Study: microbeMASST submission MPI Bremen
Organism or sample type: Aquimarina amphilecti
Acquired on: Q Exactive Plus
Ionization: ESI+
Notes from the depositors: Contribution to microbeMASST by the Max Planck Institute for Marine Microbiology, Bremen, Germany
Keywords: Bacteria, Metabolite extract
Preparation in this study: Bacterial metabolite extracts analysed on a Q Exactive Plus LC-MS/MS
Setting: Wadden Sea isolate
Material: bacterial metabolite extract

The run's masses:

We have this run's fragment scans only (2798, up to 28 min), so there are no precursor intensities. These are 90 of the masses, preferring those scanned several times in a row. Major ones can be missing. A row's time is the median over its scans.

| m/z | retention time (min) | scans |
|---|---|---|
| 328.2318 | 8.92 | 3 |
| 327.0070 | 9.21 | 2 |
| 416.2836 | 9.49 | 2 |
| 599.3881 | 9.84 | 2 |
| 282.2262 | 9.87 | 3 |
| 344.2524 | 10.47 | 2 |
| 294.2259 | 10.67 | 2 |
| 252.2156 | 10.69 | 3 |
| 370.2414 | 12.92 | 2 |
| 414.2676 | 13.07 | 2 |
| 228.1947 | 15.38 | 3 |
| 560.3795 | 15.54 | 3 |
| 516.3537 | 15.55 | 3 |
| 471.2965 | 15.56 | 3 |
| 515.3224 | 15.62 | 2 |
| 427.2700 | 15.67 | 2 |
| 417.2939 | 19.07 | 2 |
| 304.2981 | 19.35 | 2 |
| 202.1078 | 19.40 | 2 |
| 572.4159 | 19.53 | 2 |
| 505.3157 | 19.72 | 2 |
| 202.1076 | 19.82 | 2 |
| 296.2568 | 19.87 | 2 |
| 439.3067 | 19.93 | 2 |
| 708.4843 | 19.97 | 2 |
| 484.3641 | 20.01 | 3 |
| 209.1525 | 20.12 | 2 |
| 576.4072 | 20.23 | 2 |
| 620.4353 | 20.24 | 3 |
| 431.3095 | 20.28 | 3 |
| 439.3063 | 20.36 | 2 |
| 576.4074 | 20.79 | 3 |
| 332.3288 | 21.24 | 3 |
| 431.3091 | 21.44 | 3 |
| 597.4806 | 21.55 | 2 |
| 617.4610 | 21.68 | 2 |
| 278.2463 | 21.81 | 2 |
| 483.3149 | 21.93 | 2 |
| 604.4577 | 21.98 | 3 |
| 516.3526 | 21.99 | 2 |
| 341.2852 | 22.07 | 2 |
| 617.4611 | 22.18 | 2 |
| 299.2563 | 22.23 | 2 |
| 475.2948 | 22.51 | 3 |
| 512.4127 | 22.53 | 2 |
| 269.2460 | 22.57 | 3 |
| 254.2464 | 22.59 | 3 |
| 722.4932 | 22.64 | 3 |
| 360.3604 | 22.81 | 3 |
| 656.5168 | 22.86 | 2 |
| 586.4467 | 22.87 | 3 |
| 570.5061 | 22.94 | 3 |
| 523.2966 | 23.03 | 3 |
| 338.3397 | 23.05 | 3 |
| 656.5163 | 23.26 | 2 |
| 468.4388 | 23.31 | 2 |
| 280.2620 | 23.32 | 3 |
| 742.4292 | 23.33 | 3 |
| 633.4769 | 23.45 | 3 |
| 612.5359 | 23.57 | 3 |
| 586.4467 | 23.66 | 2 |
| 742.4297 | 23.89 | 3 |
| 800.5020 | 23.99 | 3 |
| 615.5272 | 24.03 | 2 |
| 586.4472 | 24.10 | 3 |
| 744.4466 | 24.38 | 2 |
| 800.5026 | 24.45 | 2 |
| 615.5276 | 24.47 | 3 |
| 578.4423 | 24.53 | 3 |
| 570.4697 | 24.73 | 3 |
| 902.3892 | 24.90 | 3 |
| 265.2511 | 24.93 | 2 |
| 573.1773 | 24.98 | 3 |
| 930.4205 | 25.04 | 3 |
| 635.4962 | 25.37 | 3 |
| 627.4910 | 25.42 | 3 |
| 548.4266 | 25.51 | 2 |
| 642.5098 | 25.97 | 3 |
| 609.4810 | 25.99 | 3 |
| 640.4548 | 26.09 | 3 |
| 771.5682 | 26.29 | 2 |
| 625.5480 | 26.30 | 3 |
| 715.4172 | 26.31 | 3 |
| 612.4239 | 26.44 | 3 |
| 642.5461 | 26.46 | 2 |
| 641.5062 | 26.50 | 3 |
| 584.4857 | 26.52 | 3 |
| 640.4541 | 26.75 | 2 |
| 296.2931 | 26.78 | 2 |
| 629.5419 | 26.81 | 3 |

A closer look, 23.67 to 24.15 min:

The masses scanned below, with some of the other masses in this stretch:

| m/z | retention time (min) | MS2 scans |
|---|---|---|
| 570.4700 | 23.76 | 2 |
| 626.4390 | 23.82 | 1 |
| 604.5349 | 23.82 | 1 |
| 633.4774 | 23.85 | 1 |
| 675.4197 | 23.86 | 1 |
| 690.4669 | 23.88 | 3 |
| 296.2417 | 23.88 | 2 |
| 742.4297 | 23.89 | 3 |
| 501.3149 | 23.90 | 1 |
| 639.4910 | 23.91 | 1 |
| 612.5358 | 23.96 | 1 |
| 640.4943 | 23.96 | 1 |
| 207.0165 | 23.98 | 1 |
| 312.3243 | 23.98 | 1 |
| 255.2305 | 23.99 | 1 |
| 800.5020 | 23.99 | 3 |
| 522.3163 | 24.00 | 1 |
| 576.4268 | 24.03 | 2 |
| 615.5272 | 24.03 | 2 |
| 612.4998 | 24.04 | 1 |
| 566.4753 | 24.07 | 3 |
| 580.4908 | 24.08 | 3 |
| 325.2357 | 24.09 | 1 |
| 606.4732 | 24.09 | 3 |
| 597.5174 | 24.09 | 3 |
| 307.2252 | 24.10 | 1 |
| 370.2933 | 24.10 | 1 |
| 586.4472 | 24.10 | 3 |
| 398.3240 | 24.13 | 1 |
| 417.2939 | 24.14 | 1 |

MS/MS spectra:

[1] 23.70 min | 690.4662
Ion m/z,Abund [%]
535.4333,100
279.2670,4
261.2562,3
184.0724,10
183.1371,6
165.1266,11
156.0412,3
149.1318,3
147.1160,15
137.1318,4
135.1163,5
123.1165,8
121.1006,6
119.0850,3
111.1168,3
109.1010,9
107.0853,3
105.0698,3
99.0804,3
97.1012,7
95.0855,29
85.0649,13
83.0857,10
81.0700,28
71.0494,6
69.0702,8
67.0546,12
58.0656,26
C36H69NO9P+; most likely C36H68NO9P as [M+H]+. No structure assigned. Estimated probability 0.75. Likely class: Glycerophospholipids.
Annotated peaks:
535.4333: C33H59O5+
184.0724: C5H15NO4P+
183.1371: C11H19O2+
165.1266: C11H17O+
147.1160: C11H15+
135.1163: C10H15+
123.1165: C9H15+
121.1006: C9H13+
109.1010: C8H13+
97.1012: C7H13+
95.0855: C7H11+
85.0649: C5H9O+
83.0857: C6H11+
81.0700: C6H9+
71.0494: C4H7O+
69.0702: C5H9+
67.0546: C5H7+
58.0656: C3H8N+

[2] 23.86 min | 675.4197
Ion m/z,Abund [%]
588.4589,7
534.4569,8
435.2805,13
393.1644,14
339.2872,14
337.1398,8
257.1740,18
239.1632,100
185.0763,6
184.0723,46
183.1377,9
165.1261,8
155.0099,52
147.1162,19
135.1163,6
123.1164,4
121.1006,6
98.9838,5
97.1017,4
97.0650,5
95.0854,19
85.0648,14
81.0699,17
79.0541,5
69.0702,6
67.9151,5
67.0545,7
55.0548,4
Small ions: 147.1162 C11H15+, 135.1163 C10H15+, 121.1006 C9H13+, 97.0650 C6H9O+, 95.0854 C7H11+, 85.0648 C5H9O+, 81.0699 C6H9+, 79.0541 C6H7+, 69.0702 C5H9+, 67.0545 C5H7+. No confident formula. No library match.

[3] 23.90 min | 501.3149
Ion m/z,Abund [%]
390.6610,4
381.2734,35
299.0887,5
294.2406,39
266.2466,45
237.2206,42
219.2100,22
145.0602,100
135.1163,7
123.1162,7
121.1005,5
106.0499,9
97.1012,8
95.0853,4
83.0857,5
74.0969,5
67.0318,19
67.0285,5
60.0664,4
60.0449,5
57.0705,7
C25H45N2O8+; most likely C25H44N2O8 as [M+H]+. No structure assigned. Estimated probability 0.76.
Annotated peaks:
381.2734: C21H37N2O4+
266.2466: C17H32NO+
237.2206: C16H29O+
219.2100: C16H27+
145.0602: C5H9N2O3+
135.1163: C10H15+
123.1162: C9H15+
121.1005: C9H13+
106.0499: C3H8NO3+
97.1012: C7H13+
95.0853: C7H11+
83.0857: C6H11+
74.0969: C4H12N+
67.0285: C3H3N2+
60.0449: C2H6NO+
57.0705: C4H9+

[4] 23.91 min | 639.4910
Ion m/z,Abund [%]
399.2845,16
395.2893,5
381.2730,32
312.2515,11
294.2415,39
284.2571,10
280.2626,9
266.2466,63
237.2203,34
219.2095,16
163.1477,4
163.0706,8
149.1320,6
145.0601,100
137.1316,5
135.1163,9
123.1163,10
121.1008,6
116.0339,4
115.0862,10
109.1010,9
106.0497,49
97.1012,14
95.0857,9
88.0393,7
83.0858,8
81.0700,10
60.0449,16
C36H67N2O7+; most likely C36H66N2O7 as [M+H]+. No structure assigned. Estimated probability 0.98.
Annotated peaks:
399.2845: C21H39N2O5+
395.2893: C22H39N2O4+
381.2730: C21H37N2O4+
294.2415: C18H32NO2+
284.2571: C17H34NO2+
280.2626: C18H34NO+
266.2466: C17H32NO+
237.2203: C16H29O+
219.2095: C16H27+
163.1477: C12H19+
163.0706: C5H11N2O4+
149.1320: C11H17+
145.0601: C5H9N2O3+
137.1316: C10H17+
135.1163: C10H15+
123.1163: C9H15+
121.1008: C9H13+
116.0339: C4H6NO3+
115.0862: C5H11N2O+
109.1010: C8H13+
106.0497: C3H8NO3+
97.1012: C7H13+
95.0857: C7H11+
88.0393: C3H6NO2+
83.0858: C6H11+
81.0700: C6H9+
60.0449: C2H6NO+

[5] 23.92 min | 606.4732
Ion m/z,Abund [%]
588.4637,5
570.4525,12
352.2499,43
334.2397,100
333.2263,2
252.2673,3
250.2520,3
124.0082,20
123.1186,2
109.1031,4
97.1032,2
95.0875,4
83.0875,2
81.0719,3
C33H68NO6S+; most likely C33H67NO6S as [M+H]+. No structure assigned. Estimated probability 0.86.
Possible structures for C33H67NO6S [M+H]+ (probability):
CC(C)CCCCCCCCCCCC(O)C(=O)NC(CS(=O)(=O)O)C(O)CCCCCCCCCCCC(C)C (in silico) (7%)
CCCCCCCCCCCCCCC(O)C(=O)NC(CS(=O)(=O)O)C(O)CCCCCCCCCCCCCC (4%)
none of these (89%)
Annotated peaks:
588.4637: C33H66NO5S+ (loss of H2O)
570.4525: C33H64NO4S+ (loss of 2 H2O)
352.2499: C17H38NO4S+
334.2397: C17H36NO3S+

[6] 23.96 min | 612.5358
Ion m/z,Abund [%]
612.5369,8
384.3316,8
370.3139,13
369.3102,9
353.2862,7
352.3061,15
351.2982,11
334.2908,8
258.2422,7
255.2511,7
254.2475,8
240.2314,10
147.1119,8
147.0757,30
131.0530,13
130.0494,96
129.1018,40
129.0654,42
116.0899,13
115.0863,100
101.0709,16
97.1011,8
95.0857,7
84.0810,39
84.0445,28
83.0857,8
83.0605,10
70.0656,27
[M+H]+ of C36H70N2O5; probably (3-(tetradecanoyloxy)hexadecanoyl)lysine, CCCCCCCCCCCCCC(=O)OC(CCCCCCCCCCCCC)CC(=O)NC(CCCCN)C(=O)O or a near isomer. What was isolated is the M+1 isotope of that ion. Estimated probability 0.73.

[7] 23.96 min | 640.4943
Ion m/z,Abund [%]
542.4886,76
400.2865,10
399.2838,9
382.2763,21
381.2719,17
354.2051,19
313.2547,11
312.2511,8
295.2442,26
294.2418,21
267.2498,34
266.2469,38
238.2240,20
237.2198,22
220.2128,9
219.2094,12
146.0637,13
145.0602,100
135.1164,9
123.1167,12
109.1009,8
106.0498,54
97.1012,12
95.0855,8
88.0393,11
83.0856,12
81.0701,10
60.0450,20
[M+H]+ of C36H66N2O7; a weak lead is CCCCCCCCCC=CCCCCCCCCCC(=O)OC(CCC)CCCCCC(=O)NCC(=O)NC(CO)C(=O)O or something close to it. Estimated probability 0.52. Likely class: Carboxylic acids and derivatives. What was isolated is the M+1 isotope of that ion.

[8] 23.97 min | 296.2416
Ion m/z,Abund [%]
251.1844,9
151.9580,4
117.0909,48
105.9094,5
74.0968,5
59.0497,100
C14H34NO5+; most likely C14H30O5 as [M+NH4]+. No structure assigned. Estimated probability 0.70.
Possible structures for C14H30O5 [M+NH4]+ (probability):
CCOCC(C)OCC(C)OCC(C)OCC(C)O (27%)
2-[2-[2-(2-ethoxypropoxy)propoxy]propoxy]propan-1-ol, CCOC(C)COC(C)COC(C)COC(C)CO (8%)
CCOCCCOCCCOCCCOCCCO (in silico) (3%)
none of these (62%)
Annotated peaks:
251.1844: C12H27O5+ (loss of C2H7N)
117.0909: C6H13O2+
59.0497: C3H7O+

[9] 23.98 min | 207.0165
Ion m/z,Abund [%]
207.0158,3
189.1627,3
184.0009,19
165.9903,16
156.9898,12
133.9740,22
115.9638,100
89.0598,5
Likely inorganic or metal-containing ion. Estimated probability 0.80.

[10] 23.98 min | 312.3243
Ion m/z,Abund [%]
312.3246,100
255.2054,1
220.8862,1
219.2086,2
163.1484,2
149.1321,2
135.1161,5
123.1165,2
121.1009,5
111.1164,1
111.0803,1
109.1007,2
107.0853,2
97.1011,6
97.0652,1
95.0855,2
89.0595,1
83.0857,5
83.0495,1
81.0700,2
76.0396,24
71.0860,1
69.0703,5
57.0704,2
Ion formula probably C20H42NO+. This spectrum alone may not be enough to confirm it. Estimated probability 0.78.
Annotated peaks:
312.3246: precursor
163.1484: C12H19+
149.1321: C11H17+
135.1161: C10H15+
123.1165: C9H15+
121.1009: C9H13+
111.1164: C8H15+
111.0803: C7H11O+
109.1007: C8H13+
107.0853: C8H11+
97.1011: C7H13+
97.0652: C6H9O+
95.0855: C7H11+
83.0857: C6H11+
83.0495: C5H7O+
81.0700: C6H9+
71.0860: C5H11+
69.0703: C5H9+
57.0704: C4H9+

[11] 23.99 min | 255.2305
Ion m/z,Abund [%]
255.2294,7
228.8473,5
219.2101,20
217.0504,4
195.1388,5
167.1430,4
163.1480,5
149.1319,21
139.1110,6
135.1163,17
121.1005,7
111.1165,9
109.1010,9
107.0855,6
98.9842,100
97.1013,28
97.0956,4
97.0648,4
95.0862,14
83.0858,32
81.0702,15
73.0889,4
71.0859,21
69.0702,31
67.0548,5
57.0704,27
The ion is C16H31O2+. Estimated probability 1.00.
Annotated peaks:
255.2294: precursor
219.2101: C16H27+ (loss of 2 H2O)
167.1430: C11H19O+ (loss of C5H12O)
139.1110: C9H15O+
135.1163: C10H15+
121.1005: C9H13+
111.1165: C8H15+
109.1010: C8H13+
107.0855: C8H11+
97.1013: C7H13+
97.0648: C6H9O+
95.0862: C7H11+
83.0858: C6H11+
81.0702: C6H9+
71.0859: C5H11+
69.0702: C5H9+
67.0548: C5H7+
57.0704: C4H9+

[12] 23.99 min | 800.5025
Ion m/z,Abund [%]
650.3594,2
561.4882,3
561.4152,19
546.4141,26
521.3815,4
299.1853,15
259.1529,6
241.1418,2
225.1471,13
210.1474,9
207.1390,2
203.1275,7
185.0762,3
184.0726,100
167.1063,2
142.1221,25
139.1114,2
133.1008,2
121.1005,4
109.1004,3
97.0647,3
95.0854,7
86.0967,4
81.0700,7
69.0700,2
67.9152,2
A weak lead: PS 36:4;O, C42H74NO11P, [M+H]+. Estimated probability 0.53.
Annotated peaks:
561.4152: C34H57O6+
546.4141: C33H56NO5+
521.3815: C31H53O6+
299.1853: C16H27O5+
259.1529: C13H23O5+
203.1275: C10H19O4+
184.0726: C5H15NO4P+
142.1221: C8H16NO+
95.0854: C7H11+
86.0967: C5H12N+
81.0700: C6H9+

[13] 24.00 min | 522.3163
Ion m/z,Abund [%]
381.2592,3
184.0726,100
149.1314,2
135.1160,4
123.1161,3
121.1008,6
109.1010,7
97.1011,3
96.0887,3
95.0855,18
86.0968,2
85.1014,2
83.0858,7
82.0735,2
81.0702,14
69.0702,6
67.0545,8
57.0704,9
Ion formula probably C25H49NO8P+. Estimated probability 0.65.
Annotated peaks:
184.0726: C5H15NO4P+
121.1008: C9H13+
109.1010: C8H13+
95.0855: C7H11+
83.0858: C6H11+
81.0702: C6H9+
69.0702: C5H9+
67.0545: C5H7+
57.0704: C4H9+

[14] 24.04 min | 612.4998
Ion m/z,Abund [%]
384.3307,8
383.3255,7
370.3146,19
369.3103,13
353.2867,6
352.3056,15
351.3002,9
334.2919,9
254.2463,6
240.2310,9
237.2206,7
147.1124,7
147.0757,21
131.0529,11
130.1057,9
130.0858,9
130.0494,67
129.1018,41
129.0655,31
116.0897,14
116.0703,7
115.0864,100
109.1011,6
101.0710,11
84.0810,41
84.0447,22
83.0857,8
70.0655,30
C35H67N2O6+; most likely C35H66N2O6 as [M+H]+. No structure assigned. What was isolated is the M+1 isotope of that ion. Estimated probability 0.72.

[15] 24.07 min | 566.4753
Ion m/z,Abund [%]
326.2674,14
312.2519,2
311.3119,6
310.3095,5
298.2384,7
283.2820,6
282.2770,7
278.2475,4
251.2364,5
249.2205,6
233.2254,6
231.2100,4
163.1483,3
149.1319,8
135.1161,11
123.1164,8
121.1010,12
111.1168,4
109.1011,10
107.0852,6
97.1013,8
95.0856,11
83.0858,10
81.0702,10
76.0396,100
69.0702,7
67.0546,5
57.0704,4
C34H64NO5+; most likely C34H63NO5 as [M+H]+. No structure assigned. Estimated probability 0.99. Likely class: Carboxylic acids and derivatives.
Possible structures for C34H63NO5 [M+H]+ (probability):
CC(C)CCCCCCCC=CCCC(=O)OC(CCCCCCCCCCCC(C)C)CC(=O)NCC(=O)O (21%)
CCCCCC=CCCCCCCCC(=O)OC(CCCCCCCC)CCCCCCCC(=O)NCC(=O)O (7%)
2-[8-[(Z)-hexadec-9-enoyl]oxyhexadecanoylamino]acetic acid, CCCCCCC=CCCCCCCCC(=O)OC(CCCCCCCC)CCCCCCC(=O)NCC(=O)O (3%)
none of these (69%)
Annotated peaks:
326.2674: C19H36NO3+
310.3095: C20H40NO+
251.2364: C17H31O+
249.2205: C17H29O+
233.2254: C17H29+
231.2100: C17H27+
149.1319: C11H17+
135.1161: C10H15+
123.1164: C9H15+
121.1010: C9H13+
111.1168: C8H15+
109.1011: C8H13+
107.0852: C8H11+
97.1013: C7H13+
95.0856: C7H11+
83.0858: C6H11+
81.0702: C6H9+
76.0396: C2H6NO2+
69.0702: C5H9+
67.0546: C5H7+
57.0704: C4H9+

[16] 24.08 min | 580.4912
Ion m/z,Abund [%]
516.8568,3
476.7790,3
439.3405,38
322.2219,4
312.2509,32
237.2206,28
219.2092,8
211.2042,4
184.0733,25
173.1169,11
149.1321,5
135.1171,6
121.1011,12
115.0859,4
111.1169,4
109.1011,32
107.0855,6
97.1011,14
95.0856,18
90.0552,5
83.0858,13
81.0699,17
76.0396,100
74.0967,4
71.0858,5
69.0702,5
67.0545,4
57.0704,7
[M+H]+ of C35H65NO5; a weak lead is 2-[9-[(Z)-hexadec-9-enoyl]oxyheptadecanoylamino]acetic acid, CCCCCCC=CCCCCCCCC(=O)OC(CCCCCCCC)CCCCCCCC(=O)NCC(=O)O or something close to it. Estimated probability 0.52.
Possible structures for C35H65NO5 [M+H]+ (probability):
2-[9-[(Z)-hexadec-9-enoyl]oxyheptadecanoylamino]acetic acid, CCCCCCC=CCCCCCCCC(=O)OC(CCCCCCCC)CCCCCCCC(=O)NCC(=O)O (12%)
2-[8-[(Z)-heptadec-9-enoyl]oxyhexadecanoylamino]acetic acid, CCCCCCCC=CCCCCCCCC(=O)OC(CCCCCCCC)CCCCCCC(=O)NCC(=O)O (7%)
none of these (81%)
Annotated peaks:
439.3405: C26H47O5+
237.2206: C16H29O+
173.1169: C9H17O3+
149.1321: C11H17+
135.1171: C10H15+
121.1011: C9H13+
111.1169: C8H15+
109.1011: C8H13+
107.0855: C8H11+
97.1011: C7H13+
95.0856: C7H11+
90.0552: C3H8NO2+
83.0858: C6H11+
81.0699: C6H9+
76.0396: C2H6NO2+
71.0858: C5H11+
69.0702: C5H9+
57.0704: C4H9+

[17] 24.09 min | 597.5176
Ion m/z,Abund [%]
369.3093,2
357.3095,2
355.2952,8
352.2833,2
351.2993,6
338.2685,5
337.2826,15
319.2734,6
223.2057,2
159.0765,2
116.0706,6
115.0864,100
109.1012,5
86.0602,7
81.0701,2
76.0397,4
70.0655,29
C35H69N2O5+; most likely C35H68N2O5 as [M+H]+. No structure assigned. Estimated probability 0.99.
Possible structures for C35H68N2O5 [M+H]+ (probability):
CCCCCCCCCCCCC(CC(=O)NC(CCCN)C(=O)O)OC(=O)CCCCCCCCCCCC(C)C (in silico) (10%)
CC(C)CCCCCCCCCCCC(=O)OC(CCCCCCCCCC(C)C)CC(=O)NC(CCCN)C(=O)O (in silico) (5%)
CCCCCCCCCCCCCCC(=O)OC(CCCCCCC)CCCCCCC(=O)NC(CCCN)C(=O)O (3%)
5-amino-2-(9-undecanoyloxynonadecanoylamino)pentanoic acid, CCCCCCCCCCC(=O)OC(CCCCCCCCCC)CCCCCCCC(=O)NC(CCCN)C(=O)O (3%)
none of these (79%)
Annotated peaks:
355.2952: C20H39N2O3+
351.2993: C21H39N2O2+
338.2685: C20H36NO3+
319.2734: C20H35N2O+
116.0706: C5H10NO2+
115.0864: C5H11N2O+
109.1012: C8H13+
86.0602: C4H8NO+
76.0397: C2H6NO2+
70.0655: C4H8N+

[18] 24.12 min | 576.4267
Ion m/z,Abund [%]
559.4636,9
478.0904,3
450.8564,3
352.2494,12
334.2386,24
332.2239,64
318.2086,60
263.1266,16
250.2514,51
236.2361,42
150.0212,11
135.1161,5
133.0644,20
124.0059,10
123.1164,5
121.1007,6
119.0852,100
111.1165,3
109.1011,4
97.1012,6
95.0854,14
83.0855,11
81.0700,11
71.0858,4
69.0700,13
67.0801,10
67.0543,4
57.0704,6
C31H62NO6S+; most likely C31H61NO6S as [M+H]+. No structure assigned. Estimated probability 0.79.
Annotated peaks:
332.2239: C17H34NO3S+
318.2086: C16H32NO3S+
263.1266: C15H19O4+
236.2361: C16H30N+
150.0212: C4H8NO3S+
135.1161: C10H15+
133.0644: C9H9O+
124.0059: C2H6NO3S+
123.1164: C9H15+
121.1007: C9H13+
119.0852: C9H11+
109.1011: C8H13+
97.1012: C7H13+
95.0854: C7H11+
83.0855: C6H11+
81.0700: C6H9+
69.0700: C5H9+
67.0543: C5H7+
57.0704: C4H9+

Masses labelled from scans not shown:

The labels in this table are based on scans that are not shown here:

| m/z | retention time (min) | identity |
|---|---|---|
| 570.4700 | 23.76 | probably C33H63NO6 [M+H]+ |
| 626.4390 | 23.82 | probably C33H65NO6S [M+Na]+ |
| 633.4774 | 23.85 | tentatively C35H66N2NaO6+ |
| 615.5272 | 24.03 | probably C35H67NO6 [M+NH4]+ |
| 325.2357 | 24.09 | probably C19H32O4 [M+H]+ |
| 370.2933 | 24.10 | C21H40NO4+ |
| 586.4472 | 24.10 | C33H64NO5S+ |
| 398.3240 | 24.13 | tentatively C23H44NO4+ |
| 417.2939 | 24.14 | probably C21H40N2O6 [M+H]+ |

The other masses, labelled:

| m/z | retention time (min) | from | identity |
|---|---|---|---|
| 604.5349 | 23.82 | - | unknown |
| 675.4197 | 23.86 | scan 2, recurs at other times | unknown (perhaps background, or a peak's tail) |
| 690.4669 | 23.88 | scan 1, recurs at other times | probably C36H68NO9P [M+H]+ (perhaps background, or a peak's tail) |
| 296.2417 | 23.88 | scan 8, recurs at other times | probably C14H30O5 [M+NH4]+ (perhaps background, or a peak's tail) |
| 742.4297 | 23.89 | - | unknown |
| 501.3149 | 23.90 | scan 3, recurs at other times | probably C25H44N2O8 [M+H]+ (perhaps background, or a peak's tail) |
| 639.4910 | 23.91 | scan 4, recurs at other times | probably C36H66N2O7 [M+H]+ (perhaps background, or a peak's tail) |
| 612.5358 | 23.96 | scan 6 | perhaps an isotope peak of C36H71N2O5+ |
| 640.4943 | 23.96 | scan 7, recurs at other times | perhaps an isotope peak of C36H67N2O7+ (perhaps background, or a peak's tail) |
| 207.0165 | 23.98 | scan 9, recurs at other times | probably an inorganic or metal-containing ion (perhaps background, or a peak's tail) |
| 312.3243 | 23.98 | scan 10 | tentatively C20H42NO+ |
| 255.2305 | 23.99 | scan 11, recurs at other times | C16H31O2+ (perhaps background, or a peak's tail) |
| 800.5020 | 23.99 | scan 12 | tentatively PS 36:4;O, C42H74NO11P [M+H]+ |
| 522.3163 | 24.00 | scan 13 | tentatively C25H49NO8P+ |
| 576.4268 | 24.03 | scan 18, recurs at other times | probably C31H61NO6S [M+H]+ (perhaps background, or a peak's tail) |
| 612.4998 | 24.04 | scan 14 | perhaps an isotope peak of C35H67N2O6+ |
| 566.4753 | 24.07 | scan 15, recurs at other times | probably C34H63NO5 [M+H]+ (perhaps background, or a peak's tail) |
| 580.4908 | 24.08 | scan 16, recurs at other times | tentatively 2-[9-[(Z)-hexadec-9-enoyl]oxyheptadecanoylamino]acetic acid or an isomer, C35H65NO5 [M+H]+ (perhaps background, or a peak's tail) |
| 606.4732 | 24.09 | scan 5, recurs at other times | probably C33H67NO6S [M+H]+ (perhaps background, or a peak's tail) |
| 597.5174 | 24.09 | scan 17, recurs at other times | probably C35H68N2O5 [M+H]+ (perhaps background, or a peak's tail) |
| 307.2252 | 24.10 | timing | probably [M+H-H2O]+ of the molecule that gives 325.2357 (C19H32O4) |

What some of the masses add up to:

- At 24.09 min, 2 masses probably come from one molecule, C19H32O4: 325.2357 [M+H]+ and 307.2252 [M+H-H2O]+.